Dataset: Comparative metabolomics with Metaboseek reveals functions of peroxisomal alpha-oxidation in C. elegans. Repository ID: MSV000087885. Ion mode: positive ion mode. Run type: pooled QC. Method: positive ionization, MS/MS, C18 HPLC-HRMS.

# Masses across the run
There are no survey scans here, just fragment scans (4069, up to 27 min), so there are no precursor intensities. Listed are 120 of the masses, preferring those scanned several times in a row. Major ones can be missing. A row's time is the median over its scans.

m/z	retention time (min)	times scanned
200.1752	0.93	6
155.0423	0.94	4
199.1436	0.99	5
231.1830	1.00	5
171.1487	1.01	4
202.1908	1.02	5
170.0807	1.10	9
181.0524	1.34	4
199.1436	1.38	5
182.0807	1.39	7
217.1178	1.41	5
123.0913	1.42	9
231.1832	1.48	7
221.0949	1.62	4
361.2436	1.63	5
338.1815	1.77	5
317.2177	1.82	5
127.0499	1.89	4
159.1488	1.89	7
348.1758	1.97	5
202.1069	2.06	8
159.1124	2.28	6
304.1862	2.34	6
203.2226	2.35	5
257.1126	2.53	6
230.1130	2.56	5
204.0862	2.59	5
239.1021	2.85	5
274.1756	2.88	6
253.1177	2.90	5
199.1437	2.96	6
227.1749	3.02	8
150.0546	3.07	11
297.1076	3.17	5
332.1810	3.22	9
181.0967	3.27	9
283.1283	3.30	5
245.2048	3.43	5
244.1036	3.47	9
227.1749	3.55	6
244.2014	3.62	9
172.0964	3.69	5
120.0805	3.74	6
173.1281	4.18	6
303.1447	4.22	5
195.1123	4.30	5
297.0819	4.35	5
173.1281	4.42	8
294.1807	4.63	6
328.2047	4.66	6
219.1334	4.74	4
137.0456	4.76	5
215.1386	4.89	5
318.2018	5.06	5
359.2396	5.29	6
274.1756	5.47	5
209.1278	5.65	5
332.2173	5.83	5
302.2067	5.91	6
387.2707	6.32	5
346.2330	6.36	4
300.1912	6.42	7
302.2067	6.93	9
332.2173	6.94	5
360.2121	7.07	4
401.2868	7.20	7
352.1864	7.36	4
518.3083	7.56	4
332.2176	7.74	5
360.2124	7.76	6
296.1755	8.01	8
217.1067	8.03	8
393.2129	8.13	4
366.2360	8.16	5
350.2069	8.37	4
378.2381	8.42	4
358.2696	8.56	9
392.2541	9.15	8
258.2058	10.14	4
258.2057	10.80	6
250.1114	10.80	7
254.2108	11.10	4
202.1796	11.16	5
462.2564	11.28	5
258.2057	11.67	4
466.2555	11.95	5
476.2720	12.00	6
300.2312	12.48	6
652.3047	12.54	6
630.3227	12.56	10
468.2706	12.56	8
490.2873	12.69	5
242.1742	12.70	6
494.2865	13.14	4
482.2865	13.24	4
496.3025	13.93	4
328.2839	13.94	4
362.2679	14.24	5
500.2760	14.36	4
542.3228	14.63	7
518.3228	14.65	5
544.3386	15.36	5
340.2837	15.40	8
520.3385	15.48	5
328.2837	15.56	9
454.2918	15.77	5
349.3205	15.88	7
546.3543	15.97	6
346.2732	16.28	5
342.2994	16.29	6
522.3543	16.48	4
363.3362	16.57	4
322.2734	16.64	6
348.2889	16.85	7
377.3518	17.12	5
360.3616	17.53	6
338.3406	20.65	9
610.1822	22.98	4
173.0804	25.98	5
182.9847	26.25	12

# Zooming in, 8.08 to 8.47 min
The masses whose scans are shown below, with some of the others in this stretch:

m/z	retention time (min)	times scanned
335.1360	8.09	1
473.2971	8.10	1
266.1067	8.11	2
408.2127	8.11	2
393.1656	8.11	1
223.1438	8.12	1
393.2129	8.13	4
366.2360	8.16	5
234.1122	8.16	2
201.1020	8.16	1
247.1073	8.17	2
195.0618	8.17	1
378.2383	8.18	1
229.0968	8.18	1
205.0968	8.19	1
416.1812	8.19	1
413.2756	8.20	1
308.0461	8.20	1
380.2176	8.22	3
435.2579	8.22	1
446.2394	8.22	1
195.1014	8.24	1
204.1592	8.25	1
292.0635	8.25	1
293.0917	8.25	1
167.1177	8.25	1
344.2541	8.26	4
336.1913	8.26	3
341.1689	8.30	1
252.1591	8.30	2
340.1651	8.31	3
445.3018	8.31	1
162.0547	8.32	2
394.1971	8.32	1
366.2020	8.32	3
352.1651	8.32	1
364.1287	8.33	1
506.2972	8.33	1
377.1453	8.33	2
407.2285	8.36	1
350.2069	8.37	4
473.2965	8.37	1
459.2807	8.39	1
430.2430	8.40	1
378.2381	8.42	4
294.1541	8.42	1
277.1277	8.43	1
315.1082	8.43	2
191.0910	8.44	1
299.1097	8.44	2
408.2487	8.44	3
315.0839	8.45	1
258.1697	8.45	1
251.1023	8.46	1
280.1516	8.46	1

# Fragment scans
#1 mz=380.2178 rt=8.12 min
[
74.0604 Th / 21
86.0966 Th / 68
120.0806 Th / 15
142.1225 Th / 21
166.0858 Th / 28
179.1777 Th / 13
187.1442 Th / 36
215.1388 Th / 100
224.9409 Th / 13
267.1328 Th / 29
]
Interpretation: Tentatively Ile-Thr-Phe, CCC(C)C(N)C(=O)NC(C(=O)NC(Cc1ccccc1)C(=O)O)C(C)O or a related isomer (C19H29N3O5, [M+H]+). Class: Polypeptides.
Peak formulas, by exact mass:
- m/z 267.1328 C13H19N2O4+
- m/z 215.1388 C10H19N2O3+
- m/z 187.1442 C9H19N2O2+
- m/z 166.0858 C9H12NO2+
- m/z 142.1225 C8H16NO+
- m/z 120.0806 C8H10N+
- m/z 86.0966 C5H12N+
- m/z 74.0604 C3H8NO+

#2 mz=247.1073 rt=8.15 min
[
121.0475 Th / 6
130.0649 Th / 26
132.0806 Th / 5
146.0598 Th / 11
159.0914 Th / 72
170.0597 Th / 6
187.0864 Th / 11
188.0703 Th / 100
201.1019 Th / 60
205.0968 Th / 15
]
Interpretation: Putatively N-Acetyltryptophan (C13H14N2O3, [M+H]+): CC(O)=NC(Cc1c[nH]c2ccccc12)C(=O)O. Class: Organic acids and derivatives > Carboxylic acids and derivatives.
Peak formulas, by exact mass:
- m/z 205.0968 C11H13N2O2+ (loss of C2H2O)
- m/z 201.1019 C12H13N2O+ (loss of CH2O2)
- m/z 188.0703 C11H10NO2+ (loss of C2H5NO)
- m/z 187.0864 C11H11N2O+ (loss of C2H4O2)
- m/z 170.0597 C11H8NO+ (loss of C2H7NO2)
- m/z 159.0914 C10H11N2+ tryptophan immonium
- m/z 146.0598 C9H8NO+
- m/z 132.0806 C9H10N+
- m/z 130.0649 C9H8N+ indolylmethyl (quinolinium)

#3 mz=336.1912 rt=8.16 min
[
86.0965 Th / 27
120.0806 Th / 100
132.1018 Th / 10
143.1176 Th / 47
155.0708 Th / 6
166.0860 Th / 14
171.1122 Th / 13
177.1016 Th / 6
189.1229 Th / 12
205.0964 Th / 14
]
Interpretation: Tentatively Gly-Leu-Phe, CC(C)CC(NC(=O)CN)C(=O)NC(Cc1ccccc1)C(=O)O or a related isomer (C17H25N3O4, [M+H]+).
Chance of each structure for C17H25N3O4 [M+H]+:
- Gly-Leu-Phe, CC(C)CC(NC(=O)CN)C(=O)NC(Cc1ccccc1)C(=O)O 0.29
- Gly-Phe-Leu, CC(C)CC(NC(=O)C(Cc1ccccc1)NC(=O)CN)C(=O)O 0.05
- Gly-Phe-Ile, CCC(C)C(NC(=O)C(Cc1ccccc1)NC(=O)CN)C(=O)O 0.05
- Gly-Ile-Phe, CCC(C)C(NC(=O)CN)C(=O)NC(Cc1ccccc1)C(=O)O 0.05
- other 0.56
Peak formulas, by exact mass:
- m/z 205.0964 C11H13N2O2+
- m/z 189.1229 C8H17N2O3+
- m/z 177.1016 C10H13N2O+
- m/z 171.1122 C8H15N2O2+
- m/z 166.0860 C9H12NO2+
- m/z 155.0708 C8H11O3+
- m/z 143.1176 C7H15N2O+
- m/z 132.1018 C6H14NO2+
- m/z 120.0806 C8H10N+
- m/z 86.0965 C5H12N+

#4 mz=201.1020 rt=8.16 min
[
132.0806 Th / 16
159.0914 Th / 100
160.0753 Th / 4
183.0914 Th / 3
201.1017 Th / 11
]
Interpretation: Composition C12H13N2O+; not identified further. Possibly formed in the source.
Peak formulas, by exact mass:
- m/z 201.1017 precursor
- m/z 159.0914 C10H11N2+ (loss of C2H2O)
- m/z 132.0806 C9H10N+ (loss of C3H3NO)

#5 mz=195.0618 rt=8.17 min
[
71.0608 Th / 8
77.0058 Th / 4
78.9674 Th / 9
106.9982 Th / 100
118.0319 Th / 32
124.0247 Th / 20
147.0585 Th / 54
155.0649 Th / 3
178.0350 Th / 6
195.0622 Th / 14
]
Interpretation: Ion C6H15N2OS2+, likely [M+H]+ of C6H14N2OS2; structure open.
Peak formulas, by exact mass:
- m/z 195.0622 precursor
- m/z 178.0350 C6H12NOS2+ (loss of NH3)
- m/z 147.0585 C5H11N2OS+ (loss of CH4S)
- m/z 124.0247 C3H10NS2+ (loss of C3H5NO)
- m/z 118.0319 C4H8NOS+ (loss of C2H7NS)
- m/z 106.9982 C3H7S2+ (loss of C3H8N2O)
- m/z 78.9674 CH3S2+
- m/z 71.0608 C3H7N2+

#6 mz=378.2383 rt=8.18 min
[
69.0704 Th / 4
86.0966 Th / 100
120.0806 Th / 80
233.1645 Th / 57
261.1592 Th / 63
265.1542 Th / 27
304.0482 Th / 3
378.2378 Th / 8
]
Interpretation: Tentatively Ile-Phe-Val, CCC(C)C(N)C(=O)NC(Cc1ccccc1)C(=O)NC(C(=O)O)C(C)C or a related isomer (C20H31N3O4, [M+H]+).
Peak formulas, by exact mass:
- m/z 378.2378 precursor
- m/z 265.1542 C14H21N2O3+
- m/z 261.1592 C15H21N2O2+
- m/z 233.1645 C14H21N2O+
- m/z 120.0806 C8H10N+
- m/z 86.0966 C5H12N+

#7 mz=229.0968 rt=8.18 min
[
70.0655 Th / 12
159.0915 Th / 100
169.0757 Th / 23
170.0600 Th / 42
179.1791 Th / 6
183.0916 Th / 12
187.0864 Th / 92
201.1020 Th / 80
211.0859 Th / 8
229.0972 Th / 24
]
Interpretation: Elutes with scan 2, and the two masses fit one molecule, C13H14N2O3, as [M+H]+ there and [M+H-H2O]+ here. Neutral formula C13H14N2O3 ([M+H-H2O]+); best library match N-Acetyltryptophan, SMILES CC(O)=NC(Cc1c[nH]c2ccccc12)C(=O)O. Class: Carboxylic acids and derivatives.
Peak formulas, by exact mass:
- m/z 229.0972 precursor
- m/z 211.0859 C13H11N2O+ (loss of H2O)
- m/z 201.1020 C12H13N2O+ (loss of CO)
- m/z 187.0864 C11H11N2O+ (loss of C2H2O)
- m/z 183.0916 C12H11N2+ (loss of CH2O2)
- m/z 170.0600 C11H8NO+ (loss of C2H5NO)
- m/z 169.0757 C11H9N2+ (loss of C2H4O2)
- m/z 159.0915 C10H11N2+ tryptophan immonium

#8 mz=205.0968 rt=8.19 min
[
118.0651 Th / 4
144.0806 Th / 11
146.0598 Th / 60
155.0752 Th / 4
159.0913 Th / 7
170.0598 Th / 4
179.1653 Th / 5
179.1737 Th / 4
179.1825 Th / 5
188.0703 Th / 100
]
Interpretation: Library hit: Tryptophan; C11H12N2O2; [M+H]+; NC(Cc1c[nH]c2ccccc12)C(=O)O. Ambiguous: O=C(O)CNCc1c[nH]c2ccccc12 fits too. (Indoles and derivatives).
Peak formulas, by exact mass:
- m/z 188.0703 C11H10NO2+ (loss of NH3)
- m/z 170.0598 C11H8NO+ (loss of H2O + NH3)
- m/z 159.0913 C10H11N2+ (loss of CH2O2)
- m/z 146.0598 C9H8NO+ (loss of C2H5NO)
- m/z 144.0806 C10H10N+ (loss of CH3NO2)
- m/z 118.0651 C8H8N+ (loss of C3H5NO2)

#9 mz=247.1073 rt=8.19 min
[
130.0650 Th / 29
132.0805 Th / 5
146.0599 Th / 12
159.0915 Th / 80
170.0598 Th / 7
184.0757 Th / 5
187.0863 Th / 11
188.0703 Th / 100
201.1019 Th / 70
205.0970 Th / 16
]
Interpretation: [M+H]+ of N-Acetyltryptophan (C13H14N2O3); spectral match. CC(O)=NC(Cc1c[nH]c2ccccc12)C(=O)O. (Organic acids and derivatives / Carboxylic acids and derivatives).
Peak formulas, by exact mass:
- m/z 205.0970 C11H13N2O2+ (loss of C2H2O)
- m/z 201.1019 C12H13N2O+ (loss of CH2O2)
- m/z 188.0703 C11H10NO2+ (loss of C2H5NO)
- m/z 187.0863 C11H11N2O+ (loss of C2H4O2)
- m/z 184.0757 C12H10NO+ (loss of CH5NO2)
- m/z 170.0598 C11H8NO+ (loss of C2H7NO2)
- m/z 159.0915 C10H11N2+ tryptophan immonium
- m/z 146.0599 C9H8NO+
- m/z 132.0805 C9H10N+
- m/z 130.0650 C9H8N+ indolylmethyl (quinolinium)

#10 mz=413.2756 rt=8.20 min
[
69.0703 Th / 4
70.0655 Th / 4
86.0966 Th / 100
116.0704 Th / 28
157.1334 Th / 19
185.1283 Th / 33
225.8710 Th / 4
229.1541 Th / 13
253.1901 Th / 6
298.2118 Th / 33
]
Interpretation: Tentatively CCC(C)C(N)C(=O)NC(CC(C)C)C(=O)NC(C)C(=O)N1CCCC1C(=O)O or a related isomer (C20H36N4O5, [M+H]+). Class: Polypeptides.
Peak formulas, by exact mass:
- m/z 298.2118 C15H28N3O3+
- m/z 253.1901 C14H25N2O2+
- m/z 229.1541 C11H21N2O3+
- m/z 185.1283 C9H17N2O2+
- m/z 157.1334 C8H17N2O+
- m/z 116.0704 C5H10NO2+
- m/z 86.0966 C5H12N+
- m/z 70.0655 C4H8N+

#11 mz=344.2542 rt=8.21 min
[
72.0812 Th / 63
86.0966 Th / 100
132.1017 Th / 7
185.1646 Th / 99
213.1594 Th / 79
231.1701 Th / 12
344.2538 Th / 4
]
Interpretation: Ion C17H34N3O4+, likely [M+H]+ of C17H33N3O4; structure open. Class: Polypeptides.
Chance of each structure for C17H33N3O4 [M+H]+:
- Val-Ile-Ile, CCC(C)C(NC(=O)C(NC(=O)C(N)C(C)C)C(C)CC)C(=O)O 0.06
- Val-Ile-Leu, CCC(C)C(NC(=O)C(N)C(C)C)C(=O)NC(CC(C)C)C(=O)O 0.04
- Val-Leu-Ile, CCC(C)C(NC(=O)C(CC(C)C)NC(=O)C(N)C(C)C)C(=O)O 0.03
- other 0.87
Peak formulas, by exact mass:
- m/z 344.2538 precursor
- m/z 231.1701 C11H23N2O3+
- m/z 213.1594 C11H21N2O2+
- m/z 185.1646 C10H21N2O+
- m/z 132.1017 C6H14NO2+
- m/z 86.0966 C5H12N+
- m/z 72.0812 C4H10N+

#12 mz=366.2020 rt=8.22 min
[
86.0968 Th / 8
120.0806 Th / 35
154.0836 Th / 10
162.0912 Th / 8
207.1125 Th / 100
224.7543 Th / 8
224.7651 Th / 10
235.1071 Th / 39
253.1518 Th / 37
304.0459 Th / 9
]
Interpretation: Ion C18H28N3O5+, likely [M+H]+ of C18H27N3O5; structure open. Class: Polypeptides. This scan alone may not settle the call.
Chance of each structure for C18H27N3O5 [M+H]+:
- Phe-Ser-Leu, CC(C)CC(NC(=O)C(CO)NC(=O)C(N)Cc1ccccc1)C(=O)O 0.28
- Phe-Ser-Ile, CCC(C)C(NC(=O)C(CO)NC(=O)C(N)Cc1ccccc1)C(=O)O 0.06
- other 0.66
Peak formulas, by exact mass:
- m/z 235.1071 C12H15N2O3+
- m/z 207.1125 C11H15N2O2+
- m/z 162.0912 C10H12NO+
- m/z 120.0806 C8H10N+
- m/z 86.0968 C5H12N+

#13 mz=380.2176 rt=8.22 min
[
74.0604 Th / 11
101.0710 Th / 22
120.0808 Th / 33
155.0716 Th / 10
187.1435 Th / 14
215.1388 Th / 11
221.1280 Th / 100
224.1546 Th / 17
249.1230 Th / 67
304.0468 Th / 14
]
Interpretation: Tentatively Phe-Leu-Thr, CC(C)CC(NC(=O)C(N)Cc1ccccc1)C(=O)NC(C(=O)O)C(C)O or a related isomer (C19H29N3O5, [M+H]+). This scan alone may not settle the call.
Peak formulas, by exact mass:
- m/z 249.1230 C13H17N2O3+
- m/z 224.1546 C17H20+•
- m/z 221.1280 C12H17N2O2+
- m/z 215.1388 C10H19N2O3+
- m/z 187.1435 C9H19N2O2+
- m/z 120.0808 C8H10N+
- m/z 101.0710 C4H9N2O+
- m/z 74.0604 C3H8NO+

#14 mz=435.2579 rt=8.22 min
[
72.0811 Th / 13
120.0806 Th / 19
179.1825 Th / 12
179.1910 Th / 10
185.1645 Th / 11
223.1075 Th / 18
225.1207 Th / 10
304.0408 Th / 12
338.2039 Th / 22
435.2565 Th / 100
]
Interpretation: Appears at about the same time as scan 10, and together they fit one molecule, C20H36N4O5, as [M+H]+ there and [M+Na]+ here. So this ion is probably C20H36N4NaO5+.
Peak formulas, by exact mass:
- m/z 435.2565 precursor
- m/z 338.2039 C15H29N3NaO4+ (loss of C5H7NO)
- m/z 225.1207 C9H18N2NaO3+
- m/z 223.1075 C11H15N2O3+
- m/z 185.1645 C10H21N2O+
- m/z 120.0806 C8H10N+
- m/z 72.0811 C4H10N+

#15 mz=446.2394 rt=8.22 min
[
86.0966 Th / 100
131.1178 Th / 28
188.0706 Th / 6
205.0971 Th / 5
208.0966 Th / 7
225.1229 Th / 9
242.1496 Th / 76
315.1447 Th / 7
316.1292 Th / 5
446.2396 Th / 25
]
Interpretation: Ion C22H32N5O5+, likely [M+H]+ of C22H31N5O5; structure open. Class: Polypeptides.
Chance of each structure for C22H31N5O5 [M+H]+:
- CC(C)CC(N)C(=O)NC(CCC(N)=O)C(=O)NC(Cc1c[nH]c2ccccc12)C(=O)O 0.43
- CCC(C)C(N)C(=O)NC(CCC(N)=O)C(=O)NC(Cc1c[nH]c2ccccc12)C(=O)O 0.10
- other 0.47
Peak formulas, by exact mass:
- m/z 446.2396 precursor
- m/z 316.1292 C16H18N3O4+
- m/z 315.1447 C16H19N4O3+
- m/z 242.1496 C11H20N3O3+
- m/z 225.1229 C11H17N2O3+
- m/z 208.0966 C11H14NO3+
- m/z 205.0971 C11H13N2O2+
- m/z 188.0706 C11H10NO2+
- m/z 131.1178 C6H15N2O+
- m/z 86.0966 C5H12N+

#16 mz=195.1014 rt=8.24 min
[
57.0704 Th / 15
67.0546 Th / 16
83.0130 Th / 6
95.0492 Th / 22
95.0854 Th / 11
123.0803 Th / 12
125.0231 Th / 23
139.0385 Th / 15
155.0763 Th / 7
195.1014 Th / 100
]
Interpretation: Composition C11H15O3+; not identified further.
Peak formulas, by exact mass:
- m/z 195.1014 precursor
- m/z 139.0385 C7H7O3+ (loss of C4H8)
- m/z 125.0231 C6H5O3+ (loss of C5H10)
- m/z 123.0803 C8H11O+ (loss of C3H4O2)
- m/z 95.0854 C7H11+
- m/z 95.0492 C6H7O+
- m/z 83.0130 C4H3O2+
- m/z 67.0546 C5H7+
- m/z 57.0704 C4H9+

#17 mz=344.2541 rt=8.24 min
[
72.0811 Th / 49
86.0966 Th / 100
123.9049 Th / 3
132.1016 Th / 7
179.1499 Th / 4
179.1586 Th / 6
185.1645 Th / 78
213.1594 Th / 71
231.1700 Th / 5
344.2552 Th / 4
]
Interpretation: Ion C17H34N3O4+, likely [M+H]+ of C17H33N3O4; structure open. Class: Polypeptides.
Chance of each structure for C17H33N3O4 [M+H]+:
- Val-Ile-Ile, CCC(C)C(NC(=O)C(NC(=O)C(N)C(C)C)C(C)CC)C(=O)O 0.06
- Val-Ile-Leu, CCC(C)C(NC(=O)C(N)C(C)C)C(=O)NC(CC(C)C)C(=O)O 0.04
- Val-Leu-Ile, CCC(C)C(NC(=O)C(CC(C)C)NC(=O)C(N)C(C)C)C(=O)O 0.03
- other 0.87
Peak formulas, by exact mass:
- m/z 344.2552 precursor
- m/z 231.1700 C11H23N2O3+
- m/z 213.1594 C11H21N2O2+
- m/z 185.1645 C10H21N2O+
- m/z 132.1016 C6H14NO2+
- m/z 86.0966 C5H12N+
- m/z 72.0811 C4H10N+

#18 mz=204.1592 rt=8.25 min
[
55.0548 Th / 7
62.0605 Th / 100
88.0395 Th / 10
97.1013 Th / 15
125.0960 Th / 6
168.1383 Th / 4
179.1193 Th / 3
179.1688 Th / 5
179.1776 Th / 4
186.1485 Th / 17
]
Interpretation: Ion C10H22NO3+, likely [M+H]+ of C10H21NO3; structure open. Class: Organonitrogen compounds.
Chance of each structure for C10H21NO3 [M+H]+:
- CCCCCC(O)CC(=O)NCCO (in silico) 0.13
- other 0.87
Peak formulas, by exact mass:
- m/z 186.1485 C10H20NO2+ (loss of H2O)
- m/z 125.0960 C8H13O+
- m/z 97.1013 C7H13+
- m/z 88.0395 C3H6NO2+
- m/z 62.0605 C2H8NO+
- m/z 55.0548 C4H7+

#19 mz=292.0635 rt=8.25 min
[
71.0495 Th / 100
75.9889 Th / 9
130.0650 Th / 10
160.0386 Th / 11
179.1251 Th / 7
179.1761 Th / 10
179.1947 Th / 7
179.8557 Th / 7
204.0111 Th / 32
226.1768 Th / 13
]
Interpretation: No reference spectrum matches. No confident formula. Fragments with one fitting formula: 130.0650 C9H8N+.

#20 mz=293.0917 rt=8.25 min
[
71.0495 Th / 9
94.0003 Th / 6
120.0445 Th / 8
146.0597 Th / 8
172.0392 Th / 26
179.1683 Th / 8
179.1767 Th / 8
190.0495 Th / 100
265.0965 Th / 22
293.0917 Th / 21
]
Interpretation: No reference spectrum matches. Candidate ion formulas, none certain: C17H13N2O3+, score 0.63. The first would be C17H12N2O3 as [M+H]+. Assuming C17H13N2O3+: fragment formulas: 265.0965 C16H13N2O2+, 190.0495 C10H8NO3+, 172.0392 C10H6NO2+, 146.0597 C9H8NO+, 120.0445 C7H6NO+. Losses from the precursor: CO to 265.0965.

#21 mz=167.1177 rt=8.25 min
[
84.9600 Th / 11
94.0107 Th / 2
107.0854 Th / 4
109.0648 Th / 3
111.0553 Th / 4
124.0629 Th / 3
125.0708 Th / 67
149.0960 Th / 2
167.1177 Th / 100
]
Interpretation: [M+H]+ of C9H14N2O, probably 3-Isobutyl-2-methoxypyrazine, COc1nccnc1CC(C)C. Class: Diazines.
Chance of each structure for C9H14N2O [M+H]+:
- 3-Isobutyl-2-methoxypyrazine, COc1nccnc1CC(C)C 0.73
- 5-methyl-3-(2-methylpropyl)-1H-pyrazin-2-one, Cc1c[nH]c(=O)c(CC(C)C)n1 0.04
- other 0.23
Peak formulas, by exact mass:
- m/z 167.1177 precursor
- m/z 125.0708 C6H9N2O+ (loss of C3H6)
- m/z 111.0553 C5H7N2O+ (loss of C4H8)
- m/z 109.0648 C7H9O+ (loss of C2H6N2)
- m/z 107.0854 C8H11+ (loss of CH4N2O)

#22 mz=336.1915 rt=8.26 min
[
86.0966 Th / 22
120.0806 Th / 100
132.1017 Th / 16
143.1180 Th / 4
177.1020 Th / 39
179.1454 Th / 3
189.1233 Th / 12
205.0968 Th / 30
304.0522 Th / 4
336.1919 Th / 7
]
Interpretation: Ion C17H26N3O4+, likely [M+H]+ of C17H25N3O4; structure open.
Chance of each structure for C17H25N3O4 [M+H]+:
- Gly-Phe-Leu, CC(C)CC(NC(=O)C(Cc1ccccc1)NC(=O)CN)C(=O)O 0.20
- Gly-Phe-Ile, CCC(C)C(NC(=O)C(Cc1ccccc1)NC(=O)CN)C(=O)O 0.06
- Phe-Gly-Leu, CC(C)CC(NC(=O)CNC(=O)C(N)Cc1ccccc1)C(=O)O 0.03
- other 0.71
Peak formulas, by exact mass:
- m/z 336.1919 precursor
- m/z 205.0968 C11H13N2O2+
- m/z 189.1233 C8H17N2O3+
- m/z 177.1020 C10H13N2O+
- m/z 143.1180 C7H15N2O+
- m/z 132.1017 C6H14NO2+
- m/z 120.0806 C8H10N+
- m/z 86.0966 C5H12N+

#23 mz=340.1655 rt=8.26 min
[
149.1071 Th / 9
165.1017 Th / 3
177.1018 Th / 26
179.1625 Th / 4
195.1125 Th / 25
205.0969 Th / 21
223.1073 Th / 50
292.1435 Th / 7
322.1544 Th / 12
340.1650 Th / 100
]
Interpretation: Ion C19H22N3O3+, likely [M+H]+ of C19H21N3O3; structure open.
Peak formulas, by exact mass:
- m/z 340.1650 precursor
- m/z 322.1544 C19H20N3O2+ (loss of H2O)
- m/z 292.1435 C18H18N3O+ (loss of CH4O2)
- m/z 223.1073 C11H15N2O3+
- m/z 205.0969 C11H13N2O2+
- m/z 195.1125 C10H15N2O2+
- m/z 177.1018 C10H13N2O+
- m/z 165.1017 C9H13N2O+
- m/z 149.1071 C9H13N2+

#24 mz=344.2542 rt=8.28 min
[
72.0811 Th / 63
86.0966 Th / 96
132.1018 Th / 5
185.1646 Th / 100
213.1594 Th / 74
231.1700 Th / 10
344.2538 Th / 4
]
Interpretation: Ion C17H34N3O4+, likely [M+H]+ of C17H33N3O4; structure open. Class: Polypeptides.
Chance of each structure for C17H33N3O4 [M+H]+:
- Val-Ile-Ile, CCC(C)C(NC(=O)C(NC(=O)C(N)C(C)C)C(C)CC)C(=O)O 0.06
- Val-Ile-Leu, CCC(C)C(NC(=O)C(N)C(C)C)C(=O)NC(CC(C)C)C(=O)O 0.04
- Val-Leu-Ile, CCC(C)C(NC(=O)C(CC(C)C)NC(=O)C(N)C(C)C)C(=O)O 0.03
- other 0.87
Peak formulas, by exact mass:
- m/z 344.2538 precursor
- m/z 231.1700 C11H23N2O3+
- m/z 213.1594 C11H21N2O2+
- m/z 185.1646 C10H21N2O+
- m/z 132.1018 C6H14NO2+
- m/z 86.0966 C5H12N+
- m/z 72.0811 C4H10N+

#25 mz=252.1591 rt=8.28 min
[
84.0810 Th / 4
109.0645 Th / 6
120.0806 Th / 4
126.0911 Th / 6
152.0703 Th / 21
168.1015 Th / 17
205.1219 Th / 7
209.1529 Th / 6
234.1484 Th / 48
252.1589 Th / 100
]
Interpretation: Ion C14H22NO3+, likely [M+H]+ of C14H21NO3; structure open.
Peak formulas, by exact mass:
- m/z 252.1589 precursor
- m/z 234.1484 C14H20NO2+ (loss of H2O)
- m/z 209.1529 C13H21O2+ (loss of HNCO)
- m/z 205.1219 C13H17O2+ (loss of CH5NO)
- m/z 168.1015 C9H14NO2+ (loss of C5H8O)
- m/z 152.0703 C8H10NO2+
- m/z 126.0911 C7H12NO+
- m/z 120.0806 C8H10N+
- m/z 109.0645 C7H9O+
- m/z 84.0810 C5H10N+

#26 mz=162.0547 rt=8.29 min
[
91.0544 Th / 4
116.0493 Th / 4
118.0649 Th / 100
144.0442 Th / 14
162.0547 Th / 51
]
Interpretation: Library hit: Indole-3-carboxylic acid; C9H7NO2; [M+H]+; c1cccc2[nH]cc(C(=O)O)c12. Compound class: Organoheterocyclic compounds / Indoles and derivatives.
Peak formulas, by exact mass:
- m/z 162.0547 precursor
- m/z 144.0442 C9H6NO+ (loss of H2O)
- m/z 118.0649 C8H8N+ (loss of CO2)
- m/z 116.0493 C8H6N+ (loss of CH2O2)
- m/z 91.0544 C7H7+ (loss of C2HNO2)

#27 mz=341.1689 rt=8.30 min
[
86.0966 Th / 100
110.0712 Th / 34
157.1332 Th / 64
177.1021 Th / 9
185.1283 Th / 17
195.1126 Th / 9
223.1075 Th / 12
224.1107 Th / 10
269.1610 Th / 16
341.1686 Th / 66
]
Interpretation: Ion C19H22N3O3+, likely [M+H]+ of C19H21N3O3; structure open. What was isolated is the M+1 isotope of that ion.

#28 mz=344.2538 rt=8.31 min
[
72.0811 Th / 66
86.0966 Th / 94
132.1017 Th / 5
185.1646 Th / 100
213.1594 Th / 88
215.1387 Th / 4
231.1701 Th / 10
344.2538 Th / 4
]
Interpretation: Ion C17H34N3O4+, likely [M+H]+ of C17H33N3O4; structure open. Class: Polypeptides.
Chance of each structure for C17H33N3O4 [M+H]+:
- Val-Ile-Ile, CCC(C)C(NC(=O)C(NC(=O)C(N)C(C)C)C(C)CC)C(=O)O 0.06
- Val-Ile-Leu, CCC(C)C(NC(=O)C(N)C(C)C)C(=O)NC(CC(C)C)C(=O)O 0.04
- Val-Leu-Ile, CCC(C)C(NC(=O)C(CC(C)C)NC(=O)C(N)C(C)C)C(=O)O 0.03
- other 0.87
Peak formulas, by exact mass:
- m/z 344.2538 precursor
- m/z 231.1701 C11H23N2O3+
- m/z 213.1594 C11H21N2O2+
- m/z 185.1646 C10H21N2O+
- m/z 132.1017 C6H14NO2+
- m/z 86.0966 C5H12N+
- m/z 72.0811 C4H10N+

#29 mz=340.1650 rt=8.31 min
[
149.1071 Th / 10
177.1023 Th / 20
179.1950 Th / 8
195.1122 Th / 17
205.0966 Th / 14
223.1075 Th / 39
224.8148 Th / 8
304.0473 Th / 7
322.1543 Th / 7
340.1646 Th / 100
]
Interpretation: Ion C19H22N3O3+, likely [M+H]+ of C19H21N3O3; structure open.
Peak formulas, by exact mass:
- m/z 340.1646 precursor
- m/z 322.1543 C19H20N3O2+ (loss of H2O)
- m/z 223.1075 C11H15N2O3+
- m/z 205.0966 C11H13N2O2+
- m/z 195.1122 C10H15N2O2+
- m/z 177.1023 C10H13N2O+
- m/z 149.1071 C9H13N2+

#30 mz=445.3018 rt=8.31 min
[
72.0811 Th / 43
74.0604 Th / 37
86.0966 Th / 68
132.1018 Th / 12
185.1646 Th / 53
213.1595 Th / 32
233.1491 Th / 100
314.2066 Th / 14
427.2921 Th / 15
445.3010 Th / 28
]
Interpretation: Ion C21H41N4O6+, likely [M+H]+ of C21H40N4O6; structure open.
Peak formulas, by exact mass:
- m/z 445.3010 precursor
- m/z 314.2066 C15H28N3O4+
- m/z 233.1491 C10H21N2O4+
- m/z 213.1595 C11H21N2O2+
- m/z 185.1646 C10H21N2O+
- m/z 132.1018 C6H14NO2+
- m/z 86.0966 C5H12N+
- m/z 74.0604 C3H8NO+
- m/z 72.0811 C4H10N+

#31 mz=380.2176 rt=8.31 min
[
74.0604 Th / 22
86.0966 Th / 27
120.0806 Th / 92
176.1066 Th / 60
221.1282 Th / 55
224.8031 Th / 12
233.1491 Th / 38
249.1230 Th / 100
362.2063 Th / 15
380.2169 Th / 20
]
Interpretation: Tentatively Phe-Leu-Thr, CC(C)CC(NC(=O)C(N)Cc1ccccc1)C(=O)NC(C(=O)O)C(C)O or a related isomer (C19H29N3O5, [M+H]+).
Peak formulas, by exact mass:
- m/z 380.2169 precursor
- m/z 362.2063 C19H28N3O4+ (loss of H2O)
- m/z 249.1230 C13H17N2O3+
- m/z 233.1491 C10H21N2O4+
- m/z 221.1282 C12H17N2O2+
- m/z 176.1066 C11H14NO+
- m/z 120.0806 C8H10N+
- m/z 86.0966 C5H12N+
- m/z 74.0604 C3H8NO+

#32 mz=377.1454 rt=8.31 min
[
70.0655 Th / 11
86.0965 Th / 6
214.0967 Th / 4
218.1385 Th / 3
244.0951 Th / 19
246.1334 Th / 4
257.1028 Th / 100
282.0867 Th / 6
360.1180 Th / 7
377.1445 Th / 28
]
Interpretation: [M+H]+ of C17H20N4O6, probably Riboflavin, Cc1cc2nc3c(=O)[nH]c(=O)nc-3n(CC(O)C(O)C(O)CO)c2cc1C. Class: Pteridines and derivatives.
Chance of each structure for C17H20N4O6 [M+H]+:
- Riboflavin, Cc1cc2nc3c(=O)[nH]c(=O)nc-3n(CC(O)C(O)C(O)CO)c2cc1C 0.77
- other 0.23
Peak formulas, by exact mass:
- m/z 377.1445 precursor
- m/z 360.1180 C17H18N3O6+ (loss of NH3)
- m/z 282.0867 C15H12N3O3+
- m/z 257.1028 C13H13N4O2+
- m/z 244.0951 C12H12N4O2+•
- m/z 86.0965 C5H12N+
- m/z 70.0655 C4H8N+

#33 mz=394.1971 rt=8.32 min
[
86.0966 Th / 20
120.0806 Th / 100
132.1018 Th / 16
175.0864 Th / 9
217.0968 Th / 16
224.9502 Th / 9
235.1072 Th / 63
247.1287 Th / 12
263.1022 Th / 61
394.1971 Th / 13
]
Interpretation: Ion C19H28N3O6+, likely [M+H]+ of C19H27N3O6; structure open. Class: Polypeptides.
Peak formulas, by exact mass:
- m/z 394.1971 precursor
- m/z 263.1022 C13H15N2O4+
- m/z 247.1287 C10H19N2O5+
- m/z 235.1072 C12H15N2O3+
- m/z 217.0968 C12H13N2O2+
- m/z 175.0864 C10H11N2O+
- m/z 132.1018 C6H14NO2+
- m/z 120.0806 C8H10N+
- m/z 86.0966 C5H12N+

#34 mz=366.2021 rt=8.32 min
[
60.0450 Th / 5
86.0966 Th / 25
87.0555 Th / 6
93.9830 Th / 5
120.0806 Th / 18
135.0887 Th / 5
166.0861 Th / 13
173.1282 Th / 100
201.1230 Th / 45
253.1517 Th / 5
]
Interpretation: Tentatively Ser-Leu-Phe, CC(C)CC(NC(=O)C(N)CO)C(=O)NC(Cc1ccccc1)C(=O)O or a related isomer (C18H27N3O5, [M+H]+). Class: Polypeptides.
Chance of each structure for C18H27N3O5 [M+H]+:
- Ser-Leu-Phe, CC(C)CC(NC(=O)C(N)CO)C(=O)NC(Cc1ccccc1)C(=O)O 0.26
- Ser-Ile-Phe, CCC(C)C(NC(=O)C(N)CO)C(=O)NC(Cc1ccccc1)C(=O)O 0.07
- other 0.67
Peak formulas, by exact mass:
- m/z 201.1230 C9H17N2O3+
- m/z 173.1282 C8H17N2O2+
- m/z 166.0861 C9H12NO2+
- m/z 120.0806 C8H10N+
- m/z 87.0555 C3H7N2O+
- m/z 86.0966 C5H12N+
- m/z 60.0450 C2H6NO+

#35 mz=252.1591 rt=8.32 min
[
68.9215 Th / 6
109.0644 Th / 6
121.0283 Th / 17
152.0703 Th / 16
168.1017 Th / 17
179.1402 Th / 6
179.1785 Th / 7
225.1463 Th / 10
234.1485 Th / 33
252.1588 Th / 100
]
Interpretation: Tentative composition C14H22NO3+.
Chance of each structure for C14H21NO3 [M+H]+:
- 6-(cyclohexylcarbamoyl)cyclohex-3-ene-1-carboxylic acid, O=C(O)C1CC=CCC1C(=O)NC1CCCCC1 0.11
- (2,3-dimethoxyphenyl)-piperidin-4-ylmethanol, COc1cccc(C(O)C2CCNCC2)c1OC 0.04
- other 0.85
Peak formulas, by exact mass:
- m/z 252.1588 precursor
- m/z 234.1485 C14H20NO2+ (loss of H2O)
- m/z 168.1017 C9H14NO2+ (loss of C5H8O)
- m/z 152.0703 C8H10NO2+
- m/z 121.0283 C7H5O2+
- m/z 109.0644 C7H9O+

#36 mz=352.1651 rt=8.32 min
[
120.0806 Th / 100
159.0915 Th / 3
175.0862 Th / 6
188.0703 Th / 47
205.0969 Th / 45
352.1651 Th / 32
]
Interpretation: C20H21N3O3, seen as [M+H]+. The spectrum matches H-phe-trp-oh, NC(Cc1ccccc1)C(=O)NC(Cc1c[nH]c2ccccc12)C(=O)O (MSI level 2). (Carboxylic acids and derivatives).
Peak formulas, by exact mass:
- m/z 352.1651 precursor
- m/z 205.0969 C11H13N2O2+
- m/z 188.0703 C11H10NO2+
- m/z 175.0862 C10H11N2O+
- m/z 159.0915 C10H11N2+ tryptophan immonium
- m/z 120.0806 C8H10N+ phenylalanine immonium

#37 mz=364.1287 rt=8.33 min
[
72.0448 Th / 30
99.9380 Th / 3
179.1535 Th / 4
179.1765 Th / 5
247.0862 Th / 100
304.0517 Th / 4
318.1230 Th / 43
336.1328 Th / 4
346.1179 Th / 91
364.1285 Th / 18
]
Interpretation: Composition C20H18N3O4+; not identified further.
Peak formulas, by exact mass:
- m/z 364.1285 precursor
- m/z 346.1179 C20H16N3O3+ (loss of H2O)
- m/z 318.1230 C19H16N3O2+ (loss of CH2O2)
- m/z 247.0862 C16H11N2O+
- m/z 72.0448 C3H6NO+

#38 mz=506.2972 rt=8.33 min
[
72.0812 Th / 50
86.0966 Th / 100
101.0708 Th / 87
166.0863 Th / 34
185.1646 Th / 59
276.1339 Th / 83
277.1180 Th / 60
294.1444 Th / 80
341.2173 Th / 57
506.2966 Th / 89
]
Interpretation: Ion C25H40N5O6+, likely [M+H]+ of C25H39N5O6; structure open. Class: Polypeptides.
Chance of each structure for C25H39N5O6 [M+H]+:
- CCC(C)C(N)C(=O)NC(C(=O)NC(CCC(N)=O)C(=O)NC(Cc1ccccc1)C(=O)O)C(C)C (in silico) 0.20
- other 0.80
Peak formulas, by exact mass:
- m/z 506.2966 precursor
- m/z 341.2173 C16H29N4O4+
- m/z 294.1444 C14H20N3O4+
- m/z 277.1180 C14H17N2O4+
- m/z 276.1339 C14H18N3O3+
- m/z 185.1646 C10H21N2O+
- m/z 166.0863 C9H12NO2+
- m/z 101.0708 C4H9N2O+
- m/z 86.0966 C5H12N+
- m/z 72.0812 C4H10N+

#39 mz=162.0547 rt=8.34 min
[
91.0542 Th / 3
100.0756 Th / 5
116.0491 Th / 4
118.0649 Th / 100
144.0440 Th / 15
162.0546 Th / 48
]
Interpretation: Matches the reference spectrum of Indole-3-carboxylic acid. Formula C9H7NO2, ion [M+H]+, structure O=C(O)c1c[nH]c2ccccc12. Compound class: Indoles and derivatives.
Peak formulas, by exact mass:
- m/z 162.0546 precursor
- m/z 144.0440 C9H6NO+ (loss of H2O)
- m/z 118.0649 C8H8N+ (loss of CO2)
- m/z 116.0491 C8H6N+ (loss of CH2O2)
- m/z 91.0542 C7H7+ (loss of C2HNO2)

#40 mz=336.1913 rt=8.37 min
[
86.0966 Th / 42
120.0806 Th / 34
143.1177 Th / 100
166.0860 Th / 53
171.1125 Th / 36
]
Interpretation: Ion C17H26N3O4+, likely [M+H]+ of C17H25N3O4; structure open.
Chance of each structure for C17H25N3O4 [M+H]+:
- Gly-Leu-Phe, CC(C)CC(NC(=O)CN)C(=O)NC(Cc1ccccc1)C(=O)O 0.20
- Leu-Gly-Phe, CC(C)CC(N)C(=O)NCC(=O)NC(Cc1ccccc1)C(=O)O 0.05
- Val-Ala-Phe, CC(NC(=O)C(N)C(C)C)C(=O)NC(Cc1ccccc1)C(=O)O 0.04
- other 0.71
Peak formulas, by exact mass:
- m/z 171.1125 C8H15N2O2+
- m/z 166.0860 C9H12NO2+
- m/z 143.1177 C7H15N2O+
- m/z 120.0806 C8H10N+
- m/z 86.0966 C5H12N+

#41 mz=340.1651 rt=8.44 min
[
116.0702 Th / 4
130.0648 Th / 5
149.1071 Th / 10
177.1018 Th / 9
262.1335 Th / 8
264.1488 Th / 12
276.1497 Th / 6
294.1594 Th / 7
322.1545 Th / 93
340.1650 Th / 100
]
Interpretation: Ion C19H22N3O3+, likely [M+H]+ of C19H21N3O3; structure open.
Peak formulas, by exact mass:
- m/z 340.1650 precursor
- m/z 322.1545 C19H20N3O2+ (loss of H2O)
- m/z 294.1594 C18H20N3O+ (loss of CH2O2)
- m/z 276.1497 C18H18N3+ (loss of CH2O2 + H2O)
- m/z 264.1488 C17H18N3+ (loss of C2H4O3)
- m/z 262.1335 C17H16N3+ (loss of C2H6O3)
- m/z 177.1018 C10H13N2O+
- m/z 149.1071 C9H13N2+
- m/z 130.0648 C9H8N+
- m/z 116.0702 C5H10NO2+

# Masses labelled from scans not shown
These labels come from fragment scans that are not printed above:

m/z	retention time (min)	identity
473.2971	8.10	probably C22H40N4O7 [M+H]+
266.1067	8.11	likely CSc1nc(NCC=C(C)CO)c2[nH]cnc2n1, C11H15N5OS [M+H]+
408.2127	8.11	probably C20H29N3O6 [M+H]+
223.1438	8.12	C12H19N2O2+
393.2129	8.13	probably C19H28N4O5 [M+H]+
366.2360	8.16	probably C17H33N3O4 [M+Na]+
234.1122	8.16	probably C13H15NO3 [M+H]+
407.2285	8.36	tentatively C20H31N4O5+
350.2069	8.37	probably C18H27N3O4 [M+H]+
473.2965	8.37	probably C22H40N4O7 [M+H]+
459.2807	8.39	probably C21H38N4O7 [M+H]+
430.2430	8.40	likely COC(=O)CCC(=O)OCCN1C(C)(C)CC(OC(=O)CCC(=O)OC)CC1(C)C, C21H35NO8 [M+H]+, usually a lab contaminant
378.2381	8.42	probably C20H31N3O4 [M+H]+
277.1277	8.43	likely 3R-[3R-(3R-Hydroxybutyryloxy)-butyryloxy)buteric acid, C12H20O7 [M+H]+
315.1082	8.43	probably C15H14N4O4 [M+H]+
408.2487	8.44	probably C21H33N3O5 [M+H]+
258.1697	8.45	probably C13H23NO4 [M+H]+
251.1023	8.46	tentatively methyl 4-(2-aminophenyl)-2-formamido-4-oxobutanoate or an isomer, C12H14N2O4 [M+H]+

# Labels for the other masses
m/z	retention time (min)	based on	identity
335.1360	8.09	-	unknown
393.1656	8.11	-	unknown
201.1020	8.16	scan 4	C12H13N2O+
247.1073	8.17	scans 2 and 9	putatively N-Acetyltryptophan, C13H14N2O3 [M+H]+
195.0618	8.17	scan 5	probably C6H14N2OS2 [M+H]+
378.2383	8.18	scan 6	tentatively Ile-Phe-Val or an isomer, C20H31N3O4 [M+H]+
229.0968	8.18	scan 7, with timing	probably [M+H-H2O]+ of the molecule that gives 247.1073 (putatively N-Acetyltryptophan)
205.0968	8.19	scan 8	putatively Tryptophan or an isomer, C11H12N2O2 [M+H]+
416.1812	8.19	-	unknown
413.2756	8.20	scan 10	tentatively CCC(C)C(N)C(=O)NC(CC(C)C)C(=O)NC(C)C(=O)N1CCCC1C(=O)O or an isomer, C20H36N4O5 [M+H]+
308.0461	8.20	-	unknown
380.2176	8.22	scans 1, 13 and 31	tentatively Ile-Thr-Phe or an isomer, C19H29N3O5 [M+H]+
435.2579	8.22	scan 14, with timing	probably [M+Na]+ of the molecule that gives 413.2756 (C20H36N4O5)
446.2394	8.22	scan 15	probably C22H31N5O5 [M+H]+
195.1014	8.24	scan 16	C11H15O3+
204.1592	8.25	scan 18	probably C10H21NO3 [M+H]+
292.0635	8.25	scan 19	unknown
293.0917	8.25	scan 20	unknown
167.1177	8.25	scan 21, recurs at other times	likely 3-Isobutyl-2-methoxypyrazine, C9H14N2O [M+H]+ (perhaps background, or a peak's tail)
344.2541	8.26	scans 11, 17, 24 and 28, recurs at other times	probably C17H33N3O4 [M+H]+ (perhaps background, or a peak's tail)
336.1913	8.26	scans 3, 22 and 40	tentatively Gly-Leu-Phe or an isomer, C17H25N3O4 [M+H]+
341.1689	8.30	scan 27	perhaps an isotope peak of C19H22N3O3+
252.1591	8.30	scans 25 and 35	probably C14H21NO3 [M+H]+
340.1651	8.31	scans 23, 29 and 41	probably C19H21N3O3 [M+H]+
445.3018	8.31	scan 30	probably C21H40N4O6 [M+H]+
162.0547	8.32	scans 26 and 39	putatively Indole-3-carboxylic acid, C9H7NO2 [M+H]+
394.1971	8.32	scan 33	probably C19H27N3O6 [M+H]+
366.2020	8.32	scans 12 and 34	tentatively Ser-Leu-Phe or an isomer, C18H27N3O5 [M+H]+
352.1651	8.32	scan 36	putatively H-phe-trp-oh, C20H21N3O3 [M+H]+
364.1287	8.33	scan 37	C20H18N3O4+
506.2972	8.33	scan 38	probably C25H39N5O6 [M+H]+
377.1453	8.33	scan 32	likely Riboflavin, C17H20N4O6 [M+H]+
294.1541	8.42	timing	probably [M+NH4]+ of the molecule that gives 277.1277 (C12H20O7)
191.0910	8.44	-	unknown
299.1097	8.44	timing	probably [M+Na]+ of the molecule that gives 277.1277 (C12H20O7)
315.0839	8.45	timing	probably [M+K]+ of the molecule that gives 277.1277 (C12H20O7)
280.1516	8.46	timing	probably [M+Na]+ of the molecule that gives 258.1697 (C13H23NO4)

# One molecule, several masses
- At 8.17 min, 2 masses probably come from one molecule, putatively N-Acetyltryptophan (C13H14N2O3): 247.1073 [M+H]+ and 229.0968 [M+H-H2O]+.
- At 8.20 min, 2 masses probably come from one molecule, tentatively CCC(C)C(N)C(=O)NC(CC(C)C)C(=O)NC(C)C(=O)N1CCCC1C(=O)O or an isomer (C20H36N4O5): 413.2756 [M+H]+ and 435.2579 [M+Na]+.
- At 8.43 min, 4 masses probably come from one molecule, likely 3R-[3R-(3R-Hydroxybutyryloxy)-butyryloxy)buteric acid (C12H20O7): 277.1277 [M+H]+, 299.1097 [M+Na]+, 294.1541 [M+NH4]+ and 315.0839 [M+K]+.
- At 8.45 min, 2 masses probably come from one molecule, C13H23NO4: 258.1697 [M+H]+ and 280.1516 [M+Na]+.